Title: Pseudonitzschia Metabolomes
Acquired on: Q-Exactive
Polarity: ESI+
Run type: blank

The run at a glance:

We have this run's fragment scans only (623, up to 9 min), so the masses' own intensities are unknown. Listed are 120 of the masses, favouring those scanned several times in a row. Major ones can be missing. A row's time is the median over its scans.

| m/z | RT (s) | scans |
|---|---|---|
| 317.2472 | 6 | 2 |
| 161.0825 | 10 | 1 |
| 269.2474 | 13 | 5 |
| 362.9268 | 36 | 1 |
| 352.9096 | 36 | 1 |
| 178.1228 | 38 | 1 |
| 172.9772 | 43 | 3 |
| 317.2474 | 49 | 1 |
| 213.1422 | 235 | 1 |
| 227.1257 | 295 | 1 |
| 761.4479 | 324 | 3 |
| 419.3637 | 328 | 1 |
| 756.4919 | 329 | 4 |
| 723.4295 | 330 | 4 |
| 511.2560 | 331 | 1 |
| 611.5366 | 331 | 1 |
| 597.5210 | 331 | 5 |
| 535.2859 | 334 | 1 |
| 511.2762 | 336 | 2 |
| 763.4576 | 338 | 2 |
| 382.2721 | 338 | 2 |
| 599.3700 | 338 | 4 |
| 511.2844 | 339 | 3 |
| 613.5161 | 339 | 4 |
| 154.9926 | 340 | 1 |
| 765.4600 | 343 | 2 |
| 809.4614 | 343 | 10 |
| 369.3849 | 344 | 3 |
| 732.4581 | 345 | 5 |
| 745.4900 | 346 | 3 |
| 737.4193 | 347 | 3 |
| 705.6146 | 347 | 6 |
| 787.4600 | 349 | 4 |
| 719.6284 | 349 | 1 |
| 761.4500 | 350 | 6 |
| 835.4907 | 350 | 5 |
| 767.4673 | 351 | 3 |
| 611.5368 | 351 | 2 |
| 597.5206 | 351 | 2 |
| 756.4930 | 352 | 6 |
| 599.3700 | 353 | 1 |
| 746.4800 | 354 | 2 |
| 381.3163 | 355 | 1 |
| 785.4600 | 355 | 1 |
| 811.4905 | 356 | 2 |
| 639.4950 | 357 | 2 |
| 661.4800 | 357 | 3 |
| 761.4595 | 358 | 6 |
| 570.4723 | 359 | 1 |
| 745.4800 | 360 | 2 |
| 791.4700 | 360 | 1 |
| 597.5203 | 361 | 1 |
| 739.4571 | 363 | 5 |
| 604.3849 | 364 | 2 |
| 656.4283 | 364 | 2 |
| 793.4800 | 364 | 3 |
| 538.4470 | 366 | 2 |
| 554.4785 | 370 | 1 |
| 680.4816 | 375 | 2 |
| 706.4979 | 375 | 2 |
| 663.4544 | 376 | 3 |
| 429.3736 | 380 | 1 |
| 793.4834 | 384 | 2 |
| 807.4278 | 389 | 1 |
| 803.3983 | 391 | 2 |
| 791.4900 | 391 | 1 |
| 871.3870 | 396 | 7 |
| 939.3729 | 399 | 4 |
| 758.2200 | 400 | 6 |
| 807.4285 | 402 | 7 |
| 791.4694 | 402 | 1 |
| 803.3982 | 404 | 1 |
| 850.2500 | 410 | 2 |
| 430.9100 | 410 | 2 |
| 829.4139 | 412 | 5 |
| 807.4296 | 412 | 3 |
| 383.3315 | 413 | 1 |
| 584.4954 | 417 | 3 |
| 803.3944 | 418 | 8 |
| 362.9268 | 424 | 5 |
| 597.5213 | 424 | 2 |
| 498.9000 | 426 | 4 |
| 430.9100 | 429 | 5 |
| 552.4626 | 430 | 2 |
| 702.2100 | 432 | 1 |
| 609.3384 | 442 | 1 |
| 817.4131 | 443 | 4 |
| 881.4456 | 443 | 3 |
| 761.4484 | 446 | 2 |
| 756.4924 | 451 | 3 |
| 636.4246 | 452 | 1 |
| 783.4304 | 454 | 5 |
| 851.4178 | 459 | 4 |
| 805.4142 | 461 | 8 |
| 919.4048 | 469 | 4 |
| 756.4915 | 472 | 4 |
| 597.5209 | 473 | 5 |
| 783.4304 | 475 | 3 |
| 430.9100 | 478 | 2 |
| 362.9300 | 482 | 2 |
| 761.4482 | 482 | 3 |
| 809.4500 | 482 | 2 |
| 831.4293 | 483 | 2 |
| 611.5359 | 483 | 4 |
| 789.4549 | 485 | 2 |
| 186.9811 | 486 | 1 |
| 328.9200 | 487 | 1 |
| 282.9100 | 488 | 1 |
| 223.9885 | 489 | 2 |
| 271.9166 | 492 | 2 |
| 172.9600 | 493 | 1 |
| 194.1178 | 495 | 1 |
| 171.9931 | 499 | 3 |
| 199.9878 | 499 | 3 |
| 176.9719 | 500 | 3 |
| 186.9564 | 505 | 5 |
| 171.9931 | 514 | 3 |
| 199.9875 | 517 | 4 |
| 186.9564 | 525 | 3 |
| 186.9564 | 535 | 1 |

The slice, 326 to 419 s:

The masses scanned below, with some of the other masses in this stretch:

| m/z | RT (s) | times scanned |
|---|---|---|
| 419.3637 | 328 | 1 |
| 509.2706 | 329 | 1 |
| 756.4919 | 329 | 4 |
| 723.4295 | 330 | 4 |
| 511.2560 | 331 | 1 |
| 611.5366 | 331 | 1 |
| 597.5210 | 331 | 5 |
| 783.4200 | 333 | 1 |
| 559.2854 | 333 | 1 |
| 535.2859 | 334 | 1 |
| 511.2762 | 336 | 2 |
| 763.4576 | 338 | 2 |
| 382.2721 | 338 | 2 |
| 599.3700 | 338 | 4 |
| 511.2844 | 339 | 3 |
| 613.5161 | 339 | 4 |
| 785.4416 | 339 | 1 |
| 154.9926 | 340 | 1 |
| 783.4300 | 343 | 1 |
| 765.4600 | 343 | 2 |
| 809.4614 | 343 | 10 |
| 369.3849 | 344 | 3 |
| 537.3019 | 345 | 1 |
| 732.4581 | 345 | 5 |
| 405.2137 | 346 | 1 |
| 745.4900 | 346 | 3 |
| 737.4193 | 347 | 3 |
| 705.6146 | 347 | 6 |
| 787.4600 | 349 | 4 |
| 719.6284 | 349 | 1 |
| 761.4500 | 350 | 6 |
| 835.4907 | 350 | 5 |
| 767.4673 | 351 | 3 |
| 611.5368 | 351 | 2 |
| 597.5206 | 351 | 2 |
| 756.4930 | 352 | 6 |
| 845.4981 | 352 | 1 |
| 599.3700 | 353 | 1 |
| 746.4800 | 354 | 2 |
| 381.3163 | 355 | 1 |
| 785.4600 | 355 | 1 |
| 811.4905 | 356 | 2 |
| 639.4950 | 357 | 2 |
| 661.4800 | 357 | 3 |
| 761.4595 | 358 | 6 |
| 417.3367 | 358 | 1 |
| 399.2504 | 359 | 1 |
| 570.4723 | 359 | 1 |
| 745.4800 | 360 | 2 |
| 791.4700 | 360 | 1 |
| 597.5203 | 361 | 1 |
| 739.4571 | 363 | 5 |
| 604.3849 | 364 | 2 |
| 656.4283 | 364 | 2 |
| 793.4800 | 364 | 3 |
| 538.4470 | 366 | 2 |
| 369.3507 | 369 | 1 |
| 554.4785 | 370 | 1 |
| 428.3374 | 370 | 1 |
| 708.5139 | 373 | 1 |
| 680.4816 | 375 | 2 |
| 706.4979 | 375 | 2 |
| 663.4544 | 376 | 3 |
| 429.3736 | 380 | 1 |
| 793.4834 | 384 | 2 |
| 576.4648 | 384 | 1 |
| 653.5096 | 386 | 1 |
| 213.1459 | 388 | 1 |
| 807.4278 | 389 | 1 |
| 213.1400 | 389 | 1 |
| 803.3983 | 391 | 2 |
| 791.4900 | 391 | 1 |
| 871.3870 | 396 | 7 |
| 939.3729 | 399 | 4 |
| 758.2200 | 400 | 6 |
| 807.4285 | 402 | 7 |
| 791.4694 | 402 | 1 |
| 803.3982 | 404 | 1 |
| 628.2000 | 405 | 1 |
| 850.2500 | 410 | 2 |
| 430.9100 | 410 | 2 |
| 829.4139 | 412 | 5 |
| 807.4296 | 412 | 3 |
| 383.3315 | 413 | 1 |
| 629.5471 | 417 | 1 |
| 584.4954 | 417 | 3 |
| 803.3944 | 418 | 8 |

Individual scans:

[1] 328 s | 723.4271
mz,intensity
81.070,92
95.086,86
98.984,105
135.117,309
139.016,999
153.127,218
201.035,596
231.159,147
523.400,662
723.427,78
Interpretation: Small ions: 153.127 C10H17O+, 135.117 C10H15+, 95.086 C7H11+, 81.070 C6H9+. Formula: undetermined. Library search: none.

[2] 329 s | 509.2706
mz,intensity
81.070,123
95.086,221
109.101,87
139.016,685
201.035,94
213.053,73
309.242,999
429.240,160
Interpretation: Small ions: 109.101 C8H13+, 95.086 C7H11+, 81.070 C6H9+. Formula: undetermined. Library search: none.

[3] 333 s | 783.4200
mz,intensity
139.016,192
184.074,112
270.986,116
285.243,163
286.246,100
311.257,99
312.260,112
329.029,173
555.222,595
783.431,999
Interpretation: Formula: undetermined. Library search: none.

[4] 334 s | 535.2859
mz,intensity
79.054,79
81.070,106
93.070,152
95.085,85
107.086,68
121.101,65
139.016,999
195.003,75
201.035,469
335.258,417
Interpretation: Small ions: 121.101 C9H13+, 107.086 C8H11+, 95.085 C7H11+, 93.070 C7H9+, 81.070 C6H9+, 79.054 C6H7+. Candidate ion formulas, none certain: C26H48O7PS+, score 0.11. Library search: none.

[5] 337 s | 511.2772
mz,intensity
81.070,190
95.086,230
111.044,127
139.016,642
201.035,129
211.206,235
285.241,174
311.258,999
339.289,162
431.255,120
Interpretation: Small ions: 111.044 C6H7O2+, 95.086 C7H11+, 81.070 C6H9+. Formula: undetermined. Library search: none.

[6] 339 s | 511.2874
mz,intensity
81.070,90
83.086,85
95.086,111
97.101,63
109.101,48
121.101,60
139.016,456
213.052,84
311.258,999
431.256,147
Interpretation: Small ions: 121.101 C9H13+, 97.101 C7H13+, 95.086 C7H11+, 83.086 C6H11+, 81.070 C6H9+. Formula: undetermined. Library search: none.

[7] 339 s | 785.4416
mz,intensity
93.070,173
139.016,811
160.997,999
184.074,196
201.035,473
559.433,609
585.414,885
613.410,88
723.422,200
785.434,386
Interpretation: Small ions: 93.070 C7H9+. Formula: undetermined. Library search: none.

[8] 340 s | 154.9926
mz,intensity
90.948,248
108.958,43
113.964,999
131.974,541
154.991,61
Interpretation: Likely inorganic or metal-containing ion. (p = 0.80)

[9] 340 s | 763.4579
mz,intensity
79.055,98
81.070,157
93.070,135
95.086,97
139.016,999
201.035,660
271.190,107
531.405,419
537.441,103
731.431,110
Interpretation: Mass differences fit CH4O to 731.431. Small ions: 95.086 C7H11+, 93.070 C7H9+, 81.070 C6H9+, 79.055 C6H7+. Formula: undetermined. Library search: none.

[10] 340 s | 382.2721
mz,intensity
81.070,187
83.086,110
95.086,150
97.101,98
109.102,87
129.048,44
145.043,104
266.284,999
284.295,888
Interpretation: Probably SPBP 18:0;O2, C18H40NO5P, as [M+H]+. (p = 0.80).
Peaks: 284.295 = C18H38NO+ (loss of H3PO4) | 109.102 = C8H13+ | 97.101 = C7H13+ | 95.086 = C7H11+ | 83.086 = C6H11+ | 81.070 = C6H9+

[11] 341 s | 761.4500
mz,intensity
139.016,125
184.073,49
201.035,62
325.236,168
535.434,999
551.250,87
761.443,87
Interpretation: A weak lead: SQDG 28:0, C37H70O12S, [M+Na]+. A better scan would help confirm this. (p = 0.66).
Peaks: 761.443 = C37H70NaO12S+ precursor | 551.250 = C23H44NaO11S+ | 535.434 = C31H60NaO5+ | 325.236 = C17H34NaO4+

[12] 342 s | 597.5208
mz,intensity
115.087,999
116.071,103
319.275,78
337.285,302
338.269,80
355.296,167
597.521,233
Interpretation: Likely formula C35H68N2O5 ([M+H]+, ion C35H69N2O5+). (p = 0.99). Likely class: Carboxylic acids and derivatives.
Chance of each structure for C35H68N2O5 [M+H]+: 7% CCCCCCCCCCCCC(CC(=O)NC(CCCN)C(=O)O)OC(=O)CCCCCCCCCCCC(C)C (in silico) | 5% CC(C)CCCCCCCCCCCC(=O)OC(CCCCCCCCCC(C)C)CC(=O)NC(CCCN)C(=O)O (in silico) | 88% something else
Peaks: 597.521 = C35H69N2O5+ precursor | 355.296 = C20H39N2O3+ | 338.269 = C20H36NO3+ | 337.285 = C20H37N2O2+ | 319.275 = C20H35N2O+ | 116.071 = C5H10NO2+ | 115.087 = C5H11N2O+

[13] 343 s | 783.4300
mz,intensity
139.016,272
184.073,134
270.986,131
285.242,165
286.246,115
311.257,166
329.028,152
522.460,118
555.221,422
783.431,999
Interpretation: Formula: undetermined. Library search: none.

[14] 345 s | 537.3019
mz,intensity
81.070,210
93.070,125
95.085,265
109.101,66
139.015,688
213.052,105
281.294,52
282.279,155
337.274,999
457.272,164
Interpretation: Small ions: 109.101 C8H13+, 95.085 C7H11+, 93.070 C7H9+, 81.070 C6H9+. Formula: undetermined. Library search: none.

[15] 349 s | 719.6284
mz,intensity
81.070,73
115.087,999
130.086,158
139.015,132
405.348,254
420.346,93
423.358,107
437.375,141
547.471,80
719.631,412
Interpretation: Tentatively CCCCCCCC=CCC=CCCCCCCCCCCCCCC(=O)OC(CCCCCC)CCCCCC(=O)NC(CCCN)C(=O)O or a related isomer (C44H82N2O5, [M+H]+). (p = 0.52). Likely class: Carboxylic acids and derivatives.
Peaks: 719.631 = C44H83N2O5+ precursor | 547.471 = C35H63O4+ (loss of C9H20N2O) | 423.358 = C25H47N2O3+ | 405.348 = C25H45N2O2+ | 130.086 = C6H12NO2+ | 115.087 = C5H11N2O+ | 81.070 = C6H9+

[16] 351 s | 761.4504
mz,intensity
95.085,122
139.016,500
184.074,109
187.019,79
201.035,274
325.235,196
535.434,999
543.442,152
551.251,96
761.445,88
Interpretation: A weak lead: SQDG 28:0, C37H70O12S, [M+Na]+. A better scan would help confirm this. (p = 0.59).
Peaks: 761.445 = C37H70NaO12S+ precursor | 543.442 = C35H59O4+ | 535.434 = C31H60NaO5+ | 325.235 = C17H34NaO4+ | 95.085 = C7H11+

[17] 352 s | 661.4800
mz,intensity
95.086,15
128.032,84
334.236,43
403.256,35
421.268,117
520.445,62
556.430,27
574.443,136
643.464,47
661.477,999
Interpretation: Tentatively CC(C)CCCCCCCC=CCCC(=O)OC(CCCCCCCCCCC(C)C)CC(=O)NCC(=O)NC(CO)C(=O)O or a related isomer (C36H66N2O7, [M+Na]+). (p = 0.51). Likely class: Carboxylic acids and derivatives.
Peaks: 661.477 = C36H66N2NaO7+ precursor | 643.464 = C36H64N2NaO6+ (loss of H2O) | 574.443 = C33H61NNaO5+ (loss of C3H5NO2) | 421.268 = C21H38N2NaO5+ | 334.236 = C18H33NNaO3+ | 128.032 = C3H7NNaO3+ | 95.086 = C7H11+

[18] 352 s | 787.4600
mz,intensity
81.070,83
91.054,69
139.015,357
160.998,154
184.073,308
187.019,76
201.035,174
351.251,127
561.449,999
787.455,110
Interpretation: Small ions: 91.054 C7H7+, 81.070 C6H9+. Formula: undetermined. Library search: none.

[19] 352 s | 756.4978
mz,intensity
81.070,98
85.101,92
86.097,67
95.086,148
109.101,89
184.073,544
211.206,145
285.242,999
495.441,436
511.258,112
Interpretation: Elutes with scan 11, and the two masses fit one molecule, C37H70O12S, as [M+Na]+ there and [M+NH4]+ here. Going by this scan only: Small ions: 109.101 C8H13+, 95.086 C7H11+, 86.097 C5H12N+, 85.101 C6H13+, 81.070 C6H9+. Candidate ion formulas, none certain: C44H71NO7P+, score 0.23. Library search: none.

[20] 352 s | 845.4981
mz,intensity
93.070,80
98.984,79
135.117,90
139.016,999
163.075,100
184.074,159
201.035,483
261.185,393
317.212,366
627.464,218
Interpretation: Small ions: 135.117 C10H15+, 93.070 C7H9+. Formula: undetermined. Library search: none.

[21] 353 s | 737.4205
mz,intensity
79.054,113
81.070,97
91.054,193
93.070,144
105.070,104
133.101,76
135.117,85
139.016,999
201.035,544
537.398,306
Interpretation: Small ions: 135.117 C10H15+, 133.101 C10H13+, 105.070 C8H9+, 93.070 C7H9+, 91.054 C7H7+, 81.070 C6H9+, 79.054 C6H7+. Formula: undetermined. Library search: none.

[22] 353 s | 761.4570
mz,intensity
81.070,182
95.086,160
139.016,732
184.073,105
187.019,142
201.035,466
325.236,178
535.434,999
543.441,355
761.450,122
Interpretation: Small ions: 95.086 C7H11+, 81.070 C6H9+. Formula: undetermined. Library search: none.

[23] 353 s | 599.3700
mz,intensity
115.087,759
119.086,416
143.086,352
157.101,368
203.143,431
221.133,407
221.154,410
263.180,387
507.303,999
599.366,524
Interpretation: Small ions: 157.101 C12H13+, 143.086 C11H11+, 119.086 C9H11+, 115.087 C5H11N2O+. Formula: undetermined. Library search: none.

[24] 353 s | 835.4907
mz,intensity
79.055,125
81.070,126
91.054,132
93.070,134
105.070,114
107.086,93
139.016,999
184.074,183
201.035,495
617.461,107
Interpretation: Small ions: 107.086 C8H11+, 105.070 C8H9+, 93.070 C7H9+, 91.054 C7H7+, 81.070 C6H9+, 79.055 C6H7+. Formula: undetermined. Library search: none.

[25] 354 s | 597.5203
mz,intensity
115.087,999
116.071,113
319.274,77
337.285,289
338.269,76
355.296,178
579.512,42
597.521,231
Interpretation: Likely formula C35H68N2O5 ([M+H]+, ion C35H69N2O5+). (p = 0.99). Likely class: Carboxylic acids and derivatives.
Chance of each structure for C35H68N2O5 [M+H]+: 7% CCCCCCCCCCCCC(CC(=O)NC(CCCN)C(=O)O)OC(=O)CCCCCCCCCCCC(C)C (in silico) | 5% CC(C)CCCCCCCCCCCC(=O)OC(CCCCCCCCCC(C)C)CC(=O)NC(CCCN)C(=O)O (in silico) | 88% something else
Peaks: 597.521 = C35H69N2O5+ precursor | 355.296 = C20H39N2O3+ | 338.269 = C20H36NO3+ | 337.285 = C20H37N2O2+ | 319.274 = C20H35N2O+ | 116.071 = C5H10NO2+ | 115.087 = C5H11N2O+

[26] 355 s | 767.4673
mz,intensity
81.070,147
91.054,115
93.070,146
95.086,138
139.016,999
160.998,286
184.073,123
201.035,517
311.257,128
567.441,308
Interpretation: Small ions: 95.086 C7H11+, 93.070 C7H9+, 91.054 C7H7+, 81.070 C6H9+. Formula: undetermined. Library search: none.

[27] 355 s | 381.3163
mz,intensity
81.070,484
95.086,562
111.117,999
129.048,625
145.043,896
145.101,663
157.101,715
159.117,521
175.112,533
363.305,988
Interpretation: Best ion formula, uncertain: C27H41O+. (p = 0.70).
Peaks: 363.305 = C27H39+ (loss of H2O) | 175.112 = C12H15O+ | 159.117 = C12H15+ | 157.101 = C12H13+ | 145.101 = C11H13+ | 111.117 = C8H15+ | 95.086 = C7H11+ | 81.070 = C6H9+

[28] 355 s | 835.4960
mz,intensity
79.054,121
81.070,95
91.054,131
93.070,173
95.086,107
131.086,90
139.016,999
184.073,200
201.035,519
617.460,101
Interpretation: Small ions: 131.086 C10H11+, 95.086 C7H11+, 93.070 C7H9+, 91.054 C7H7+, 81.070 C6H9+, 79.054 C6H7+. Formula: undetermined. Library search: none.

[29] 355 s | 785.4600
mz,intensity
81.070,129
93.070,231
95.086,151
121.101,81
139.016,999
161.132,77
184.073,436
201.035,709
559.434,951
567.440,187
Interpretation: Small ions: 161.132 C12H17+, 121.101 C9H13+, 95.086 C7H11+, 93.070 C7H9+, 81.070 C6H9+. Formula: undetermined. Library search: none.

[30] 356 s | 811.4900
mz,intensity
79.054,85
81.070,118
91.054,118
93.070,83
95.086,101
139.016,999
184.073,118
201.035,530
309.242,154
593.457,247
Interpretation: Small ions: 95.086 C7H11+, 93.070 C7H9+, 91.054 C7H7+, 81.070 C6H9+, 79.054 C6H7+. Formula: undetermined. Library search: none.

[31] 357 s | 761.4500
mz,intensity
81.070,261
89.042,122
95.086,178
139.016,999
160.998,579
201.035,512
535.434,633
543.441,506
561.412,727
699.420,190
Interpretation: Best ion formula, uncertain: C37H70NaO12S+. A better scan would help confirm this. (p = 0.66).
Peaks: 561.412 = C32H58NaO6+ | 543.441 = C35H59O4+ | 535.434 = C31H60NaO5+ | 95.086 = C7H11+ | 89.042 = C4H9S+ | 81.070 = C6H9+

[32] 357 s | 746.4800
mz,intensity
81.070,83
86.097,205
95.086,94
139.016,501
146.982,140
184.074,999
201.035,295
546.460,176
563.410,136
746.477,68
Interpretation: Small ions: 95.086 C7H11+, 86.097 C5H12N+, 81.070 C6H9+. Formula: undetermined. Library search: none.

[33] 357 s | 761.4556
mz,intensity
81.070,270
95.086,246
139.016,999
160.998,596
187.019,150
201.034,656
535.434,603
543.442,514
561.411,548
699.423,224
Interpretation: Small ions: 95.086 C7H11+, 81.070 C6H9+. Formula: undetermined. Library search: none.

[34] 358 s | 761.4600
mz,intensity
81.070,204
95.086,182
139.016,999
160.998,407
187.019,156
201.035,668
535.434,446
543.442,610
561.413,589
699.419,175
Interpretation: Small ions: 95.086 C7H11+, 81.070 C6H9+. Formula: undetermined. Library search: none.

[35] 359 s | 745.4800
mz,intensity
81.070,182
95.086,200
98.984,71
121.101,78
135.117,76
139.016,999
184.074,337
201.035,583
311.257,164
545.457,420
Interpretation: Small ions: 135.117 C10H15+, 121.101 C9H13+, 95.086 C7H11+, 81.070 C6H9+. Formula: undetermined. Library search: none.

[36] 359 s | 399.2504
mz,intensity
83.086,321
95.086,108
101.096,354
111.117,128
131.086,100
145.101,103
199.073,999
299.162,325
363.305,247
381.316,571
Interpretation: Likely Tri(butoxyethyl)phosphate, CCCCOCCOP(=O)(OCCOCCCC)OCCOCCCC (C18H39O7P, [M+H]+). (p = 0.87).
Chance of each structure for C18H39O7P [M+H]+: 87% Tri(butoxyethyl)phosphate, CCCCOCCOP(=O)(OCCOCCCC)OCCOCCCC | 13% something else
Peaks: 299.162 = C12H28O6P+ (piece *OP(=O)(OCCOCCCC)OCCOCCCC) | 199.073 = C6H16O5P+ | 145.101 = C11H13+ | 131.086 = C10H11+ | 111.117 = C8H15+ | 101.096 = C6H13O+ (piece *CCOCCCC) | 95.086 = C7H11+ | 83.086 = C6H11+

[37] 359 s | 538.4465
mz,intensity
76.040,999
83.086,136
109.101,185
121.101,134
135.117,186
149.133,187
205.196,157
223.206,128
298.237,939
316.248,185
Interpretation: Tentatively CCCCCC=CCCCCCCCC(=O)OC(CCCCCCC)CCCCCCC(=O)NCC(=O)O or a related isomer (C32H59NO5, [M+H]+). (p = 0.51). Likely class: Carboxylic acids and derivatives.
Peaks: 316.248 = C17H34NO4+ | 298.237 = C17H32NO3+ | 223.206 = C15H27O+ | 205.196 = C15H25+ | 149.133 = C11H17+ | 135.117 = C10H15+ | 121.101 = C9H13+ | 109.101 = C8H13+ | 83.086 = C6H11+ | 76.040 = C2H6NO2+

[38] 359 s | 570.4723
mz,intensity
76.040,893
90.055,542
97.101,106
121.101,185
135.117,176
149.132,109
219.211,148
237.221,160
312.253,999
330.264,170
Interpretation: Likely formula C33H63NO6 ([M+H]+, ion C33H64NO6+). (p = 0.82). Likely class: Carboxylic acids and derivatives.
Chance of each structure for C33H63NO6 [M+H]+: 14% COC(=O)CNC(=O)CC(CCCCCCCCCC(C)C)OC(=O)CC(O)CCCCCCCCCC(C)C (in silico) | 3% CC(C)CCCCCCCCCCC(CC(=O)NCC(=O)O)OC(=O)CC(O)CCCCCCCCCC(C)C (in silico) | 83% something else
Peaks: 330.264 = C18H36NO4+ | 312.253 = C18H34NO3+ | 237.221 = C16H29O+ | 219.211 = C16H27+ | 149.132 = C11H17+ | 135.117 = C10H15+ | 121.101 = C9H13+ | 97.101 = C7H13+ | 90.055 = C3H8NO2+ | 76.040 = C2H6NO2+

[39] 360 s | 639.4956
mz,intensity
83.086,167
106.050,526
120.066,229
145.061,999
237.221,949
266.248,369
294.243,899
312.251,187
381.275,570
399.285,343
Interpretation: Likely formula C36H66N2O7 ([M+H]+, ion C36H67N2O7+). (p = 0.98). Likely class: Carboxylic acids and derivatives.
Peaks: 399.285 = C21H39N2O5+ | 381.275 = C21H37N2O4+ | 294.243 = C18H32NO2+ | 266.248 = C17H32NO+ | 237.221 = C16H29O+ | 145.061 = C5H9N2O3+ | 120.066 = C4H10NO3+ | 106.050 = C3H8NO3+ | 83.086 = C6H11+

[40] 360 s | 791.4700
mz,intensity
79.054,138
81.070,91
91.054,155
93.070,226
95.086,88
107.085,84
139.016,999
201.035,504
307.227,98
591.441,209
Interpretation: Small ions: 107.085 C8H11+, 95.086 C7H11+, 93.070 C7H9+, 91.054 C7H7+, 81.070 C6H9+, 79.054 C6H7+. Formula: undetermined. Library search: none.

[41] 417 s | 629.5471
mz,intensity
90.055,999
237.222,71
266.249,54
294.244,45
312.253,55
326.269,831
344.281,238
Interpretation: Candidate ion formulas, none certain: C36H73N2O6+, score 0.71. Under C36H73N2O6+: assigned ions: 326.269 C19H36NO3+, 312.253 C18H34NO3+, 266.249 C17H32NO+, 237.222 C16H29O+, 90.055 C3H8NO2+. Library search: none.

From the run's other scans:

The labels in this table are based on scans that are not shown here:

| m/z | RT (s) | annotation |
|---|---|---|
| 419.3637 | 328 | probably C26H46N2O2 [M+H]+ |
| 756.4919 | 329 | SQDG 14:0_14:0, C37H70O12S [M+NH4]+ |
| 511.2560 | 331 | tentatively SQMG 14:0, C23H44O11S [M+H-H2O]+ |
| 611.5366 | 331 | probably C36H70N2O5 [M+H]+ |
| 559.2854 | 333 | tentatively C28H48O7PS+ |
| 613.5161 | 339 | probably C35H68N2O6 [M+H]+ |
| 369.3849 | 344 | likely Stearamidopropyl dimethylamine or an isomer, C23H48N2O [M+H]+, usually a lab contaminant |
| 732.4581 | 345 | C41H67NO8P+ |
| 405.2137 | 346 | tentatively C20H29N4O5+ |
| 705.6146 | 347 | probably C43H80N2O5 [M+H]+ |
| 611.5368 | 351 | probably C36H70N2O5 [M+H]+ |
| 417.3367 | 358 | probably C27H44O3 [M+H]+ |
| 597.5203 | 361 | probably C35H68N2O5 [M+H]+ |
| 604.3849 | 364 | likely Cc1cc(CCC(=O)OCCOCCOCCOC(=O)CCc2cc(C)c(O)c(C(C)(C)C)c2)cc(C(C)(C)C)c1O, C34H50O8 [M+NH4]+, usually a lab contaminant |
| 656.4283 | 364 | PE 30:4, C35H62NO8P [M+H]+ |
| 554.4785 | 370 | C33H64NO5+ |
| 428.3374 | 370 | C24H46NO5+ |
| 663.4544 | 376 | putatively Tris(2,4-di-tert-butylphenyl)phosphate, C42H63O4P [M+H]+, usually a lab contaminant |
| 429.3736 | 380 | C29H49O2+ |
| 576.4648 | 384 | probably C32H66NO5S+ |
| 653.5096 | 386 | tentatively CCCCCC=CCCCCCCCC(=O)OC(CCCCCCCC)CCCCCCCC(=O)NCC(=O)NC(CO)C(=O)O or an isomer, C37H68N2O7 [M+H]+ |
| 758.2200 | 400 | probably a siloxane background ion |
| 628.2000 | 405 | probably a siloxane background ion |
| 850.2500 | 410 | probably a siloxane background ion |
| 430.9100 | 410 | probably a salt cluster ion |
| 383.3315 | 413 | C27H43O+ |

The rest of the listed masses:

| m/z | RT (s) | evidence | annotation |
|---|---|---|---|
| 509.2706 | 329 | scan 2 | unlabelled |
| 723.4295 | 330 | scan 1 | unlabelled |
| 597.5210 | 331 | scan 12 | probably C35H68N2O5 [M+H]+ |
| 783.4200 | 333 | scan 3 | unlabelled |
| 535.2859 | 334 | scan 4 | unlabelled |
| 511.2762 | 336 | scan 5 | unlabelled |
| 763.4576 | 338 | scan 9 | unlabelled |
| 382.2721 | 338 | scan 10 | likely SPBP 18:0;O2, C18H40NO5P [M+H]+ |
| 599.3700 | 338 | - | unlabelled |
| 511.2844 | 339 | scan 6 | unlabelled |
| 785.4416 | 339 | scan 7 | unlabelled |
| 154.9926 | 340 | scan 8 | probably an inorganic or metal-containing ion |
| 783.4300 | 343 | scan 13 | unlabelled |
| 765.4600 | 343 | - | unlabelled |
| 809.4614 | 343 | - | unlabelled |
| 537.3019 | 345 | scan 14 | unlabelled |
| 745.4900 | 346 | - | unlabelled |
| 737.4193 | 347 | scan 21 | unlabelled |
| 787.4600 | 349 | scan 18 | unlabelled |
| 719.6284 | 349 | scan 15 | tentatively CCCCCCCC=CCC=CCCCCCCCCCCCCCC(=O)OC(CCCCCC)CCCCCC(=O)NC(CCCN)C(=O)O or an isomer, C44H82N2O5 [M+H]+ |
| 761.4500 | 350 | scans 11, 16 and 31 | tentatively SQDG 28:0, C37H70O12S [M+Na]+ |
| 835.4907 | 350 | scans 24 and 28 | unlabelled |
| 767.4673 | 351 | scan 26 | unlabelled |
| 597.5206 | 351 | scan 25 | probably C35H68N2O5 [M+H]+ |
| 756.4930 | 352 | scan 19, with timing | probably [M+NH4]+ of the molecule that gives 761.4500 (tentatively SQDG 28:0) |
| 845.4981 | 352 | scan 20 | unlabelled |
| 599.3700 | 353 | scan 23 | unlabelled |
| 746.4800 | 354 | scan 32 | unlabelled |
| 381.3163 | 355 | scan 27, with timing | probably [M+H-2H2O]+ of the molecule that gives 417.3367 (C27H44O3) |
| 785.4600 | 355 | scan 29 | unlabelled |
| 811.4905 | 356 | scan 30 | unlabelled |
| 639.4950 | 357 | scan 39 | probably C36H66N2O7 [M+H]+ |
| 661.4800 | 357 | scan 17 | tentatively CC(C)CCCCCCCC=CCCC(=O)OC(CCCCCCCCCCC(C)C)CC(=O)NCC(=O)NC(CO)C(=O)O or an isomer, C36H66N2O7 [M+Na]+ |
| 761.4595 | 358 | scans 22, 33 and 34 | unlabelled |
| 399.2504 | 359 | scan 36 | likely Tri(butoxyethyl)phosphate, C18H39O7P [M+H]+, usually a lab contaminant |
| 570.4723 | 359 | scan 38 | probably C33H63NO6 [M+H]+ |
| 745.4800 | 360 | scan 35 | unlabelled |
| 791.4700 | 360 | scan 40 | unlabelled |
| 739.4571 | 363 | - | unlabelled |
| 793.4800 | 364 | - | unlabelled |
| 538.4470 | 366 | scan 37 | tentatively CCCCCC=CCCCCCCCC(=O)OC(CCCCCCC)CCCCCCC(=O)NCC(=O)O or an isomer, C32H59NO5 [M+H]+ |
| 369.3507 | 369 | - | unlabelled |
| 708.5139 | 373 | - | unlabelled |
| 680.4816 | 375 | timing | probably [M+NH4]+ of the molecule that gives 663.4544 (putatively Tris(2,4-di-tert-butylphenyl)phosphate), usually a lab contaminant |
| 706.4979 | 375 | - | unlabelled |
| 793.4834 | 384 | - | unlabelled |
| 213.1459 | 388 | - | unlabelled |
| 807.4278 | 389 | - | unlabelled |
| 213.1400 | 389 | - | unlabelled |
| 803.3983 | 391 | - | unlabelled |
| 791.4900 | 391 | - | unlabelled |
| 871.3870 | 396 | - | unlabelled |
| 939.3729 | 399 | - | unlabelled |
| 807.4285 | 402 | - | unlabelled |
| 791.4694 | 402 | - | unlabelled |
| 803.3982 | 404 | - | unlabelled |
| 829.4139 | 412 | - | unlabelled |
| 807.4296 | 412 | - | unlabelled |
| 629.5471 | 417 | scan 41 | unlabelled |
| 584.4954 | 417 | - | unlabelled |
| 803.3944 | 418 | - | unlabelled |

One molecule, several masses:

- At 350 s, 2 masses probably come from one molecule, tentatively SQDG 28:0 (C37H70O12S): 761.4500 [M+Na]+ and 756.4930 [M+NH4]+.
- At 358 s, 2 masses probably come from one molecule, C27H44O3: 417.3367 [M+H]+ and 381.3163 [M+H-2H2O]+.
- At 376 s, 2 masses probably come from one molecule, putatively Tris(2,4-di-tert-butylphenyl)phosphate (C42H63O4P), usually a lab contaminant: 663.4544 [M+H]+ and 680.4816 [M+NH4]+.